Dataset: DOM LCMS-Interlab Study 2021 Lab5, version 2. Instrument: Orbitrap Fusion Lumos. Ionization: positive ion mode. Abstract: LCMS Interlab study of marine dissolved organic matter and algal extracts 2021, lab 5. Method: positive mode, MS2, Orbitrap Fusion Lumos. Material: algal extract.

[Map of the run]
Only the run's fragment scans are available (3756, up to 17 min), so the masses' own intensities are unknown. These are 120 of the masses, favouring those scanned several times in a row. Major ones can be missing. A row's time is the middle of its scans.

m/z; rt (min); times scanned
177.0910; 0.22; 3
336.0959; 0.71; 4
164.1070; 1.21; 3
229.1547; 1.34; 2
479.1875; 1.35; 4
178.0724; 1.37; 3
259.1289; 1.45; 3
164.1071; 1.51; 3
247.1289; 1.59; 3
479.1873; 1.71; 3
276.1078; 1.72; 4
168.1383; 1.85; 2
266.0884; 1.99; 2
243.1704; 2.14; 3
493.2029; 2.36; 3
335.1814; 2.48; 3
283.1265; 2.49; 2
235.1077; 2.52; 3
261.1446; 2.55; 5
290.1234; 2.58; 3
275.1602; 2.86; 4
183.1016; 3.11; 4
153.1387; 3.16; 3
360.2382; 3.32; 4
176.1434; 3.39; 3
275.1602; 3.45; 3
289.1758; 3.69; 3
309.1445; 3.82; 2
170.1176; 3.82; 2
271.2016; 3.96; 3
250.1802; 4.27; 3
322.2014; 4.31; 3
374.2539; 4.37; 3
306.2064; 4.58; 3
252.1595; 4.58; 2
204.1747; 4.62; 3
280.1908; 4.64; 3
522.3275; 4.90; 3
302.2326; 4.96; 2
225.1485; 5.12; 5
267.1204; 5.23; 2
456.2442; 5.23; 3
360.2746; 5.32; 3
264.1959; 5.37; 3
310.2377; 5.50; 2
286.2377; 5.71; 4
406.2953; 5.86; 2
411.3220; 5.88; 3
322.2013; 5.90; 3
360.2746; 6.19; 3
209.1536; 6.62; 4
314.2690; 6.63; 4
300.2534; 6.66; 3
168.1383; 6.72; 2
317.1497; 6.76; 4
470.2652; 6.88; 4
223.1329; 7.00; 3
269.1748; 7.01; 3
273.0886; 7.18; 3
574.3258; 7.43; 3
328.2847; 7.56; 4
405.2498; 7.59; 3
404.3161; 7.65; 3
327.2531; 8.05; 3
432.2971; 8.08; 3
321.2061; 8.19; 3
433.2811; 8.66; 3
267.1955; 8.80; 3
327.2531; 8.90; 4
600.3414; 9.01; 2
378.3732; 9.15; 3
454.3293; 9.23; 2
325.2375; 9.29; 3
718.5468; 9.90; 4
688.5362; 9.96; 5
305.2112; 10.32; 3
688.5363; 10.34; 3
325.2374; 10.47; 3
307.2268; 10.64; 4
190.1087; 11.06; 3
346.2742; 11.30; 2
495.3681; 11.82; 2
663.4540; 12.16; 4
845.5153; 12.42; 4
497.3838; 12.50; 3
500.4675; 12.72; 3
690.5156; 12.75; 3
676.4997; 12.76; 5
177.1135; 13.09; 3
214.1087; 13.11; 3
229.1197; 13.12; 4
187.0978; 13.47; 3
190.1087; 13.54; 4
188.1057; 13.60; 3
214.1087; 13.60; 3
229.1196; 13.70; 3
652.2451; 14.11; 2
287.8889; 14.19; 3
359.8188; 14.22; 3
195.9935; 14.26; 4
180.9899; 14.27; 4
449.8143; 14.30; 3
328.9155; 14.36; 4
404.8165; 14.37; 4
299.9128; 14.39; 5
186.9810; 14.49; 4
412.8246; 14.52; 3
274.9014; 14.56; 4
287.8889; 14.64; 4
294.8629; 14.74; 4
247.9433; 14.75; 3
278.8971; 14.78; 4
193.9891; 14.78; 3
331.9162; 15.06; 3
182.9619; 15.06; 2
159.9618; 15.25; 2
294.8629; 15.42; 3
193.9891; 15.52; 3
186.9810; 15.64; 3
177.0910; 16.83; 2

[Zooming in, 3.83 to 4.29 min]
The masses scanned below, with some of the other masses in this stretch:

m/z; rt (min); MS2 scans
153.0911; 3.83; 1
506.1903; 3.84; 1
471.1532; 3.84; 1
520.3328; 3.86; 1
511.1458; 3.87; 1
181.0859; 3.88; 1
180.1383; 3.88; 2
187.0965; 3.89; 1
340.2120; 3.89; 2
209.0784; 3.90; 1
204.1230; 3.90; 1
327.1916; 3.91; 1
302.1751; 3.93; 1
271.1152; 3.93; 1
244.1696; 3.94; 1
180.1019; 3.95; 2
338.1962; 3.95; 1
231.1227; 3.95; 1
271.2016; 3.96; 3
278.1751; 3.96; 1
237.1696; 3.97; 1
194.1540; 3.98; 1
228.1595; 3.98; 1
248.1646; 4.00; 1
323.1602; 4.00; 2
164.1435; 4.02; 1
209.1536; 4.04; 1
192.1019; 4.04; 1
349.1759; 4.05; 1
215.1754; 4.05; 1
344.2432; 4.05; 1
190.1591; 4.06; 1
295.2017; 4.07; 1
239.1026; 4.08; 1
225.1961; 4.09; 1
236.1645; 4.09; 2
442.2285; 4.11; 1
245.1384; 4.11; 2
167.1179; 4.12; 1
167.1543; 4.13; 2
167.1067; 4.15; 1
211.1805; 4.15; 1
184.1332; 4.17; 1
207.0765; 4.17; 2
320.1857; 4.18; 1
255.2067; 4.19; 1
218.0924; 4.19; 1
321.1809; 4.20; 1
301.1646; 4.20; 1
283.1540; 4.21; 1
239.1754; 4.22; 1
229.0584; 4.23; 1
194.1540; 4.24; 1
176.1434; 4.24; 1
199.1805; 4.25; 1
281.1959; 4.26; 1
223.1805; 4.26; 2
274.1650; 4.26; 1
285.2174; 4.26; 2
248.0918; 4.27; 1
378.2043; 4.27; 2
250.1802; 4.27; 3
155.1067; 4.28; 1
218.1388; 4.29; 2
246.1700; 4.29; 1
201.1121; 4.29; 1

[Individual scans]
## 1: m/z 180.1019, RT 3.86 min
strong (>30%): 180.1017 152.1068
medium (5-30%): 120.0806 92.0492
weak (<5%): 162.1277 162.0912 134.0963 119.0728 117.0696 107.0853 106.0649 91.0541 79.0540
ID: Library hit: fusaric acid; C10H13NO2; [M+H]+; CCCCc1ccc(C(=O)O)nc1. Isomers are not excluded.
Assigned peaks:
180.1017 = precursor
152.1068 = C9H14NO+
134.0963 = C9H12N+
117.0696 = C9H9+
107.0853 = C8H11+
106.0649 = C7H8N+
92.0492 = C6H6N+
91.0541 = C7H7+
79.0540 = C6H7+

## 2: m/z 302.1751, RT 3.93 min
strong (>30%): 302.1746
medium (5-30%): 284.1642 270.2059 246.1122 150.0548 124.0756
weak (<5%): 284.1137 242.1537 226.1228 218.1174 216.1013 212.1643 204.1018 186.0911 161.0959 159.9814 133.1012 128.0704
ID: Ion formula C18H24NO3+; adduct and structure open. Confidence 1.00.
Assigned peaks:
302.1746 = precursor
284.1642 = C18H22NO2+
246.1122 = C14H16NO3+
242.1537 = C16H20NO+
226.1228 = C15H16NO+
218.1174 = C13H16NO2+
216.1013 = C13H14NO2+
204.1018 = C12H14NO2+
186.0911 = C12H12NO+
161.0959 = C11H13O+
150.0548 = C8H8NO2+
133.1012 = C10H13+
128.0704 = C6H10NO2+
124.0756 = C7H10NO+

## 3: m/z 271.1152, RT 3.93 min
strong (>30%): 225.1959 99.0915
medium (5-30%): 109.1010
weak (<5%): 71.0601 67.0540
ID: Low-mass fragments fit 109.1010 C8H13+, 99.0915 C5H11N2+.

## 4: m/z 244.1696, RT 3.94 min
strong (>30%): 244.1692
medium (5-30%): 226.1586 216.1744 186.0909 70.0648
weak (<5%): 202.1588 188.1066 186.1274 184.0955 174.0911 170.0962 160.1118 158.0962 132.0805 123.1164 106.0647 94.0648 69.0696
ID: Ion formula C16H22NO+; adduct and structure open. Confidence 0.96.
Assigned peaks:
244.1692 = precursor
226.1586 = C16H20N+
216.1744 = C15H22N+
202.1588 = C14H20N+
188.1066 = C12H14NO+
186.1274 = C13H16N+
186.0909 = C12H12NO+
174.0911 = C11H12NO+
170.0962 = C12H12N+
160.1118 = C11H14N+
158.0962 = C11H12N+
132.0805 = C9H10N+
123.1164 = C9H15+
106.0647 = C7H8N+
94.0648 = C6H8N+
70.0648 = C4H8N+
69.0696 = C5H9+

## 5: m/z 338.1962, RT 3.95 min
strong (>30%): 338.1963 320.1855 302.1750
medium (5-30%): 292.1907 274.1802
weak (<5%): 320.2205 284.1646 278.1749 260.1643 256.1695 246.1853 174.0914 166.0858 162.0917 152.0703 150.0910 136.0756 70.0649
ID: C18H28NO5+; most likely C18H27NO5 as [M+H]+. No structure assigned. Confidence 0.73.
Assigned peaks:
338.1963 = precursor
320.1855 = C18H26NO4+
302.1750 = C18H24NO3+
292.1907 = C17H26NO3+
274.1802 = C17H24NO2+
136.0756 = C8H10NO+

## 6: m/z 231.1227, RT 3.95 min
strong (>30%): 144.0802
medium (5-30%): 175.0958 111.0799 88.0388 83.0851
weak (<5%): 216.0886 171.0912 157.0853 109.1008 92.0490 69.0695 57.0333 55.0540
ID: Ion formula probably C11H19O5+. Another ion of the same compound would help confirm this. Some main peaks are unassigned, so the spectrum may be mixed.

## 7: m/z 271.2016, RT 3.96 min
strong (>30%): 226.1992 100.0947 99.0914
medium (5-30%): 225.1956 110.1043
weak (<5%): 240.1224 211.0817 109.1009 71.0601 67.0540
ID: Ion formula probably C14H27N2O3+. Some main peaks are unassigned, so the spectrum may be mixed.

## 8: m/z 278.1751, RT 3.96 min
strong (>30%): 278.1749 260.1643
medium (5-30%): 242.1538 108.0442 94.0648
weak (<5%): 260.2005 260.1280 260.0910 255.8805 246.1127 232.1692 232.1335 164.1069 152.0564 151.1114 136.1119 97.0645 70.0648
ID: Ion formula C16H24NO3+; adduct and structure open. Confidence 0.99.
Assigned peaks:
278.1749 = precursor
260.1643 = C16H22NO2+
242.1538 = C16H20NO+
232.1692 = C15H22NO+
232.1335 = C14H18NO2+
164.1069 = C10H14NO+
151.1114 = C10H15O+
136.1119 = C9H14N+
108.0442 = C6H6NO+
97.0645 = C6H9O+
94.0648 = C6H8N+
70.0648 = C4H8N+

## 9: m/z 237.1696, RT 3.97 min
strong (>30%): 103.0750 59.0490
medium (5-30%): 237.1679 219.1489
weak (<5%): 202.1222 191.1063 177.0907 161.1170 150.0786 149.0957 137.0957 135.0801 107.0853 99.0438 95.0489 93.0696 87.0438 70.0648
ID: C11H25O5+; most likely C11H24O5 as [M+H]+. No structure assigned. Confidence 0.94.
Assigned peaks:
237.1679 = precursor
103.0750 = C5H11O2+
59.0490 = C3H7O+

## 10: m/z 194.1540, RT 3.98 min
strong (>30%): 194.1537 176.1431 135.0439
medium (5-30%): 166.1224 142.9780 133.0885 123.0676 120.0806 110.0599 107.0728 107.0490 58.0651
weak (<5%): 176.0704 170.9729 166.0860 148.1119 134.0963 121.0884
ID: C12H20NO+; most likely C12H19NO as [M+H]+. No structure assigned. Confidence 0.97. Class: Pyridines and derivatives.
Assigned peaks:
194.1537 = precursor
176.1431 = C12H18N+
166.1224 = C10H16NO+
123.0676 = C7H9NO+•
120.0806 = C8H10N+
110.0599 = C6H8NO+
107.0728 = C7H9N+•
107.0490 = C7H7O+
58.0651 = C3H8N+

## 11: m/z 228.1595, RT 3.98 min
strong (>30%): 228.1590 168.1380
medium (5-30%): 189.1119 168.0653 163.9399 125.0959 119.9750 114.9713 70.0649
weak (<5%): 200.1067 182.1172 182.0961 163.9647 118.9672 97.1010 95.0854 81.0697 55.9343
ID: Ion formula probably C12H22NO3+. Confidence 0.65.
Assigned peaks:
228.1590 = precursor
182.1172 = C10H16NO2+
168.1380 = C10H18NO+
125.0959 = C8H13O+
97.1010 = C7H13+
95.0854 = C7H11+
81.0697 = C6H9+
70.0649 = C4H8N+

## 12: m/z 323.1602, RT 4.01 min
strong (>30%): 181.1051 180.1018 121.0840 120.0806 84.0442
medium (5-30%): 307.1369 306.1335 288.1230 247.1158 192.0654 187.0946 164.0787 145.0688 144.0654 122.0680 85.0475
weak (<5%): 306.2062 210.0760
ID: C16H23N2O5+; most likely C16H22N2O5 as [M+H]+. No structure assigned. Confidence 0.98. Class: Carboxylic acids and derivatives.
Assigned peaks:
306.1335 = C16H20NO5+
288.1230 = C16H18NO4+
210.0760 = C10H12NO4+
192.0654 = C10H10NO3+
180.1018 = C10H14NO2+
144.0654 = C6H10NO3+
120.0806 = C8H10N+
84.0442 = C4H6NO+

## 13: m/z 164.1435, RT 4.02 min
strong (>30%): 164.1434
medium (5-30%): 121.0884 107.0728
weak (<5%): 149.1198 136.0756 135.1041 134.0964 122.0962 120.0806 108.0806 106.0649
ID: C11H18N+; most likely C11H17N as [M+H]+. No structure assigned. Confidence 0.95.
Assigned peaks:
164.1434 = precursor
134.0964 = C9H12N+
122.0962 = C8H12N+
121.0884 = C8H11N+•
120.0806 = C8H10N+
108.0806 = C7H10N+
107.0728 = C7H9N+•
106.0649 = C7H8N+
Structure candidates for C11H17N [M+H]+, most likely first:
2-butyl-5-ethylpyridine, CCCCc1ccc(CC)cn1 0.45
CCCCc1cncc(CC)c1 (in silico) 0.04
something else 0.51

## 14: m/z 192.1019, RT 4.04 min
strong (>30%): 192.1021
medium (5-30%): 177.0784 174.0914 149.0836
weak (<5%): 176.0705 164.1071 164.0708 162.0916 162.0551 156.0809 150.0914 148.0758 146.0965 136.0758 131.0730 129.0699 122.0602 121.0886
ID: Ion formula C11H14NO2+; adduct and structure open. Confidence 1.00.
Assigned peaks:
192.1021 = precursor
177.0784 = C10H11NO2+•
174.0914 = C11H12NO+
164.1071 = C10H14NO+
162.0551 = C9H8NO2+
156.0809 = C11H10N+
150.0914 = C9H12NO+
149.0836 = C9H11NO+•
148.0758 = C9H10NO+
146.0965 = C10H12N+
136.0758 = C8H10NO+
129.0699 = C10H9+

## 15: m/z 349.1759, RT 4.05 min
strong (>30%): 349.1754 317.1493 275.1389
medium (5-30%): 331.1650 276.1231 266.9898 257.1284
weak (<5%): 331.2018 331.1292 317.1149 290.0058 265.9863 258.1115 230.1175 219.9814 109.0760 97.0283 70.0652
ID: Ion formula C18H25N2O5+; adduct and structure open. Confidence 0.99.
Assigned peaks:
349.1754 = precursor
331.1650 = C18H23N2O4+
317.1493 = C17H21N2O4+
276.1231 = C15H18NO4+
275.1389 = C15H19N2O3+
257.1284 = C15H17N2O2+
230.1175 = C14H16NO2+

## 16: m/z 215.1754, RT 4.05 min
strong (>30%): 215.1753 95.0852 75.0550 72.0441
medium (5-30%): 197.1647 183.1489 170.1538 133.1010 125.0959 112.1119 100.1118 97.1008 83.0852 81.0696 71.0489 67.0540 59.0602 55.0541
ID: Ion formula probably C11H23N2O2+. Confidence 0.65.
Assigned peaks:
215.1753 = precursor
197.1647 = C11H21N2O+
183.1489 = C10H19N2O+
170.1538 = C10H20NO+
133.1010 = C10H13+
125.0959 = C8H13O+
112.1119 = C7H14N+
100.1118 = C6H14N+
97.1008 = C7H13+
95.0852 = C7H11+
83.0852 = C6H11+
81.0696 = C6H9+
75.0550 = C2H7N2O+
72.0441 = C3H6NO+
71.0489 = C4H7O+
67.0540 = C5H7+
59.0602 = C2H7N2+
55.0541 = C4H7+

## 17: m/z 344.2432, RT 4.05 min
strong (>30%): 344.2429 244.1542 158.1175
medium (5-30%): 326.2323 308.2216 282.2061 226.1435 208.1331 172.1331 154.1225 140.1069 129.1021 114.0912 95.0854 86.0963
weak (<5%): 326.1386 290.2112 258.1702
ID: Ion formula C18H34NO5+; adduct and structure open. Confidence 0.99.
Assigned peaks:
344.2429 = precursor
326.2323 = C18H32NO4+
308.2216 = C18H30NO3+
290.2112 = C18H28NO2+
282.2061 = C16H28NO3+
258.1702 = C13H24NO4+
244.1542 = C12H22NO4+
226.1435 = C12H20NO3+
172.1331 = C9H18NO2+
158.1175 = C8H16NO2+
154.1225 = C9H16NO+
140.1069 = C8H14NO+
114.0912 = C6H12NO+
95.0854 = C7H11+
86.0963 = C5H12N+

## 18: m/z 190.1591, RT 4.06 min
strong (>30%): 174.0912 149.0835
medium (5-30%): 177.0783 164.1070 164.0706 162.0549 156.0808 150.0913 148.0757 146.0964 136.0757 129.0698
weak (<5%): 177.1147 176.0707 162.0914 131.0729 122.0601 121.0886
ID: Low-mass fragments fit 146.0964 C10H12N+.

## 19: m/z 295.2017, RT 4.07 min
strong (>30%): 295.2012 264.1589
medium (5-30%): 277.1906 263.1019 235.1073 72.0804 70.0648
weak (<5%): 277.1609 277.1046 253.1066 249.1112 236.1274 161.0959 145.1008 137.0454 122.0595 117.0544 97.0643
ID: Ion formula probably C16H27N2O3+. Confidence 0.65.
Assigned peaks:
295.2012 = precursor
277.1906 = C16H25N2O2+
264.1589 = C15H22NO3+
236.1274 = C13H18NO3+
161.0959 = C11H13O+
145.1008 = C11H13+
122.0595 = C7H8NO+
117.0544 = C5H9O3+
97.0643 = C6H9O+
72.0804 = C4H10N+
70.0648 = C4H8N+

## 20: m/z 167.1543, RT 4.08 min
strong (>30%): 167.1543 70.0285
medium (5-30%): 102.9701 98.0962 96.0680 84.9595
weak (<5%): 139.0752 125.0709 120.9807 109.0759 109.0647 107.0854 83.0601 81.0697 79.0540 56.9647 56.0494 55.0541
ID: Ion formula probably C10H19N2+. The call may need more than this one scan.

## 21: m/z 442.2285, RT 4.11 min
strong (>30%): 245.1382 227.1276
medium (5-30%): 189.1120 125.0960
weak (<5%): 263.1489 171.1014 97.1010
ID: Tentatively the lipid MGMG 9:1;O2 (C18H32O11, [M+NH4]+). Confidence 0.78.
Assigned peaks:
245.1382 = C12H21O5+
227.1276 = C12H19O4+
189.1120 = C9H17O4+
125.0960 = C8H13O+
97.1010 = C7H13+

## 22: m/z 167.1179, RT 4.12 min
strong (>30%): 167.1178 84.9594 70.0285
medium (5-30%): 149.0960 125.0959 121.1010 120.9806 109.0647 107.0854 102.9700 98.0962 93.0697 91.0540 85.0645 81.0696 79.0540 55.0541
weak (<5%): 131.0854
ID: Ion formula probably C9H15N2O+. Confidence 0.52.
Assigned peaks:
167.1178 = precursor
125.0959 = C8H13O+
109.0647 = C7H9O+
107.0854 = C8H11+
98.0962 = C6H12N+
93.0697 = C7H9+
91.0540 = C7H7+
85.0645 = C5H9O+
81.0696 = C6H9+
79.0540 = C6H7+
70.0285 = C3H4NO+
55.0541 = C4H7+

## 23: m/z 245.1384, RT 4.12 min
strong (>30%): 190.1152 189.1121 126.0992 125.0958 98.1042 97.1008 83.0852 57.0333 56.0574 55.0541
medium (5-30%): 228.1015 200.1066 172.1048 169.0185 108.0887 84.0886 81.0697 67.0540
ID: C12H21O5+; most likely C12H20O5 as [M+H]+. No structure assigned. Some main peaks are unassigned, so the spectrum may be mixed.

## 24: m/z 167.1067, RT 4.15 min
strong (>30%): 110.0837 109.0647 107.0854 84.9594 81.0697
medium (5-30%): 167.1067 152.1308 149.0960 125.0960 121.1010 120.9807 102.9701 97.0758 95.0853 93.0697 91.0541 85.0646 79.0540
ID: C10H15O2+; most likely C10H14O2 as [M+H]+. No structure assigned.

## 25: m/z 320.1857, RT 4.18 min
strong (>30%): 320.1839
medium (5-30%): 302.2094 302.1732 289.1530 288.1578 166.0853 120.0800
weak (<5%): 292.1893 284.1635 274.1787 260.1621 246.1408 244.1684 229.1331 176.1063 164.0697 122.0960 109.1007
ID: Ion formula C18H26NO4+; adduct and structure open.

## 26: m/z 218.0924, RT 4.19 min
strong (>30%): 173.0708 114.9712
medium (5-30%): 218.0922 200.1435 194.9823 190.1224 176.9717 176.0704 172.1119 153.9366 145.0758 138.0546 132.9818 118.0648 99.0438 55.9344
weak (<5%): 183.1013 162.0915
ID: Losses from the precursor: CH3NO to 173.0708. Low-mass fragments fit 145.0758 C9H9N2+, 138.0546 C7H8NO2+, 118.0648 C8H8N+, 99.0438 C5H7O2+.

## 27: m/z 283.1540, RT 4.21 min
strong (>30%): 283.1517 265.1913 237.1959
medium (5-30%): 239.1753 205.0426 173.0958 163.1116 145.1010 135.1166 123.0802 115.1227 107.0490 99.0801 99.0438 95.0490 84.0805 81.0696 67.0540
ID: Low-mass fragments fit 163.1116 C11H15O+, 145.1010 C11H13+, 135.1166 C10H15+, 123.0802 C8H11O+, 115.1227 C6H15N2+, 107.0490 C7H7O+, 99.0801 C6H11O+, 99.0438 C5H7O2+, 95.0490 C6H7O+, 84.0805 C5H10N+, 81.0696 C6H9+, 67.0540 C5H7+. Possible markers: 84.0805 (lysine or pipecolate immonium).

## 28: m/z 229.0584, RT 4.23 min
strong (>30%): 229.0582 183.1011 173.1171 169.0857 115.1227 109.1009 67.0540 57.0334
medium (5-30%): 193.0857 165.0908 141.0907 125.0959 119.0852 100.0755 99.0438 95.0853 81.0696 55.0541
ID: Ion formula C10H10N2NaO3+; adduct and structure open. Another ion of the same compound would help confirm this.

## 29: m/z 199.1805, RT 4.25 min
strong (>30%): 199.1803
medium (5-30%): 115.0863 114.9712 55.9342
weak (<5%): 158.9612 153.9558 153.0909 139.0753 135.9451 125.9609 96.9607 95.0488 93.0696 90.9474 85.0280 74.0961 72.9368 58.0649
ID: Low-mass fragments fit 115.0863 C5H11N2O+, 74.0961 C4H12N+, 58.0649 C3H8N+.

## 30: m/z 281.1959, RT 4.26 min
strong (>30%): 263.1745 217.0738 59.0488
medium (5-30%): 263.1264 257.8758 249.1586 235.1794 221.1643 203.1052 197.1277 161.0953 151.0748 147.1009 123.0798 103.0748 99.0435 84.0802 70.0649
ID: C13H29O6+; most likely C13H28O6 as [M+H]+. No structure assigned.

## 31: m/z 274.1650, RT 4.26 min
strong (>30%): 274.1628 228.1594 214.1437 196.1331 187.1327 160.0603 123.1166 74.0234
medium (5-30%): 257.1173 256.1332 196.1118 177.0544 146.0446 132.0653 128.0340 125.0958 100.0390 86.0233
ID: C13H24NO5+; most likely C13H23NO5 as [M+H]+. No structure assigned. Confidence 0.85.
Assigned peaks:
274.1628 = precursor
228.1594 = C12H22NO3+
214.1437 = C11H20NO3+
196.1331 = C11H18NO2+
187.1327 = C10H19O3+
160.0603 = C6H10NO4+
146.0446 = C5H8NO4+
132.0653 = C5H10NO3+
128.0340 = C5H6NO3+
125.0958 = C8H13O+
123.1166 = C9H15+
100.0390 = C4H6NO2+
86.0233 = C3H4NO2+
74.0234 = C2H4NO2+

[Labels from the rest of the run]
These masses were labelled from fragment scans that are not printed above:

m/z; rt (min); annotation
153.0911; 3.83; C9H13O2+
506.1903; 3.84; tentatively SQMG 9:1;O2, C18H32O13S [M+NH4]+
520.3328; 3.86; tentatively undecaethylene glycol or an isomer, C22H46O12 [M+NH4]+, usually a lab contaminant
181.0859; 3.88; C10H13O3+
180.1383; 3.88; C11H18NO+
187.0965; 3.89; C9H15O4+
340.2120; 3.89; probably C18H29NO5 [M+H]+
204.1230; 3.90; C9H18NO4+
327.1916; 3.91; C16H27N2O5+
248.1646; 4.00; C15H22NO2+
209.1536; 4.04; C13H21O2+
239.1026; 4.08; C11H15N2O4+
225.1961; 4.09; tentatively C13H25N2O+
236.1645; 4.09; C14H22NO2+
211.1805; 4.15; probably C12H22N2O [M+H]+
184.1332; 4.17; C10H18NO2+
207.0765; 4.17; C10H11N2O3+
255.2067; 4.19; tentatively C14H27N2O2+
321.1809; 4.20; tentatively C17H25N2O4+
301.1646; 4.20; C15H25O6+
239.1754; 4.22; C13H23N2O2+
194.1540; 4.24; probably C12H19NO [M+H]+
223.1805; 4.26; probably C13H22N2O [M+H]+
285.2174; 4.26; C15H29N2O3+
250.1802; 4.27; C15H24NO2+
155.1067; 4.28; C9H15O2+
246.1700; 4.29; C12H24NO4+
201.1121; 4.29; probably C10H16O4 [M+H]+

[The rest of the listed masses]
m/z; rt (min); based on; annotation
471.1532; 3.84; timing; probably [M+H-H2O]+ of the molecule that gives 506.1903 (tentatively SQMG 9:1;O2)
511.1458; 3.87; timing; probably [M+Na]+ of the molecule that gives 506.1903 (tentatively SQMG 9:1;O2)
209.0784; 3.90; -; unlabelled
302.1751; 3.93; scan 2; C18H24NO3+
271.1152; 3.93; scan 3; unlabelled
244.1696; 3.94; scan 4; C16H22NO+
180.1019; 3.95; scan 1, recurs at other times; putatively fusaric acid, C10H13NO2 [M+H]+ (perhaps background, or a peak's tail)
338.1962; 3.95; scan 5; probably C18H27NO5 [M+H]+
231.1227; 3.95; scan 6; tentatively C11H19O5+ (the spectrum may be mixed)
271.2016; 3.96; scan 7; tentatively C14H27N2O3+ (the spectrum may be mixed)
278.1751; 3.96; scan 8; C16H24NO3+
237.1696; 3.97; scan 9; probably C11H24O5 [M+H]+
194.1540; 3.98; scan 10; probably C12H19NO [M+H]+
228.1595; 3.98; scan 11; tentatively C12H22NO3+
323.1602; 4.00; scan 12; probably C16H22N2O5 [M+H]+
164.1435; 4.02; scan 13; probably C11H17N [M+H]+
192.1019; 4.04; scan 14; C11H14NO2+
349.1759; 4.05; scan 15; C18H25N2O5+
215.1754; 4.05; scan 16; tentatively C11H23N2O2+
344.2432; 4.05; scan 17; C18H34NO5+
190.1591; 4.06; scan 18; unlabelled
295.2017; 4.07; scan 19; tentatively C16H27N2O3+
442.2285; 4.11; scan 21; tentatively MGMG 9:1;O2, C18H32O11 [M+NH4]+
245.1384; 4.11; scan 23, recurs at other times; probably C12H20O5 [M+H]+ (the spectrum may be mixed) (perhaps background, or a peak's tail)
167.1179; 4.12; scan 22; tentatively C9H15N2O+
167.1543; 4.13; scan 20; tentatively C10H19N2+
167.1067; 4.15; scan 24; probably C10H14O2 [M+H]+
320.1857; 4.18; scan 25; probably C18H26NO4+
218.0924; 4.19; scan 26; unlabelled
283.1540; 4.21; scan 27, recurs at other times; unlabelled (perhaps background, or a peak's tail)
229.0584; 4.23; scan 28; probably C10H10N2NaO3+
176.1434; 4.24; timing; probably [M+H-H2O]+ of the molecule that gives 194.1540 (C12H19NO)
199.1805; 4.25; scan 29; unlabelled
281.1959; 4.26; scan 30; probably C13H28O6 [M+H]+
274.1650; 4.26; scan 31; probably C13H23NO5 [M+H]+
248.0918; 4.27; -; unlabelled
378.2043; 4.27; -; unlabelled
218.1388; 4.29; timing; probably [M+NH4]+ of the molecule that gives 201.1121 (C10H16O4)

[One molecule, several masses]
- At 3.84 min, 3 masses probably come from one molecule, tentatively SQMG 9:1;O2 (C18H32O13S): 506.1903 [M+NH4]+, 511.1458 [M+Na]+ and 471.1532 [M+H-H2O]+.
- At 4.24 min, 2 masses probably come from one molecule, C12H19NO: 194.1540 [M+H]+ and 176.1434 [M+H-H2O]+.
- At 4.29 min, 2 masses probably come from one molecule, C10H16O4: 201.1121 [M+H]+ and 218.1388 [M+NH4]+.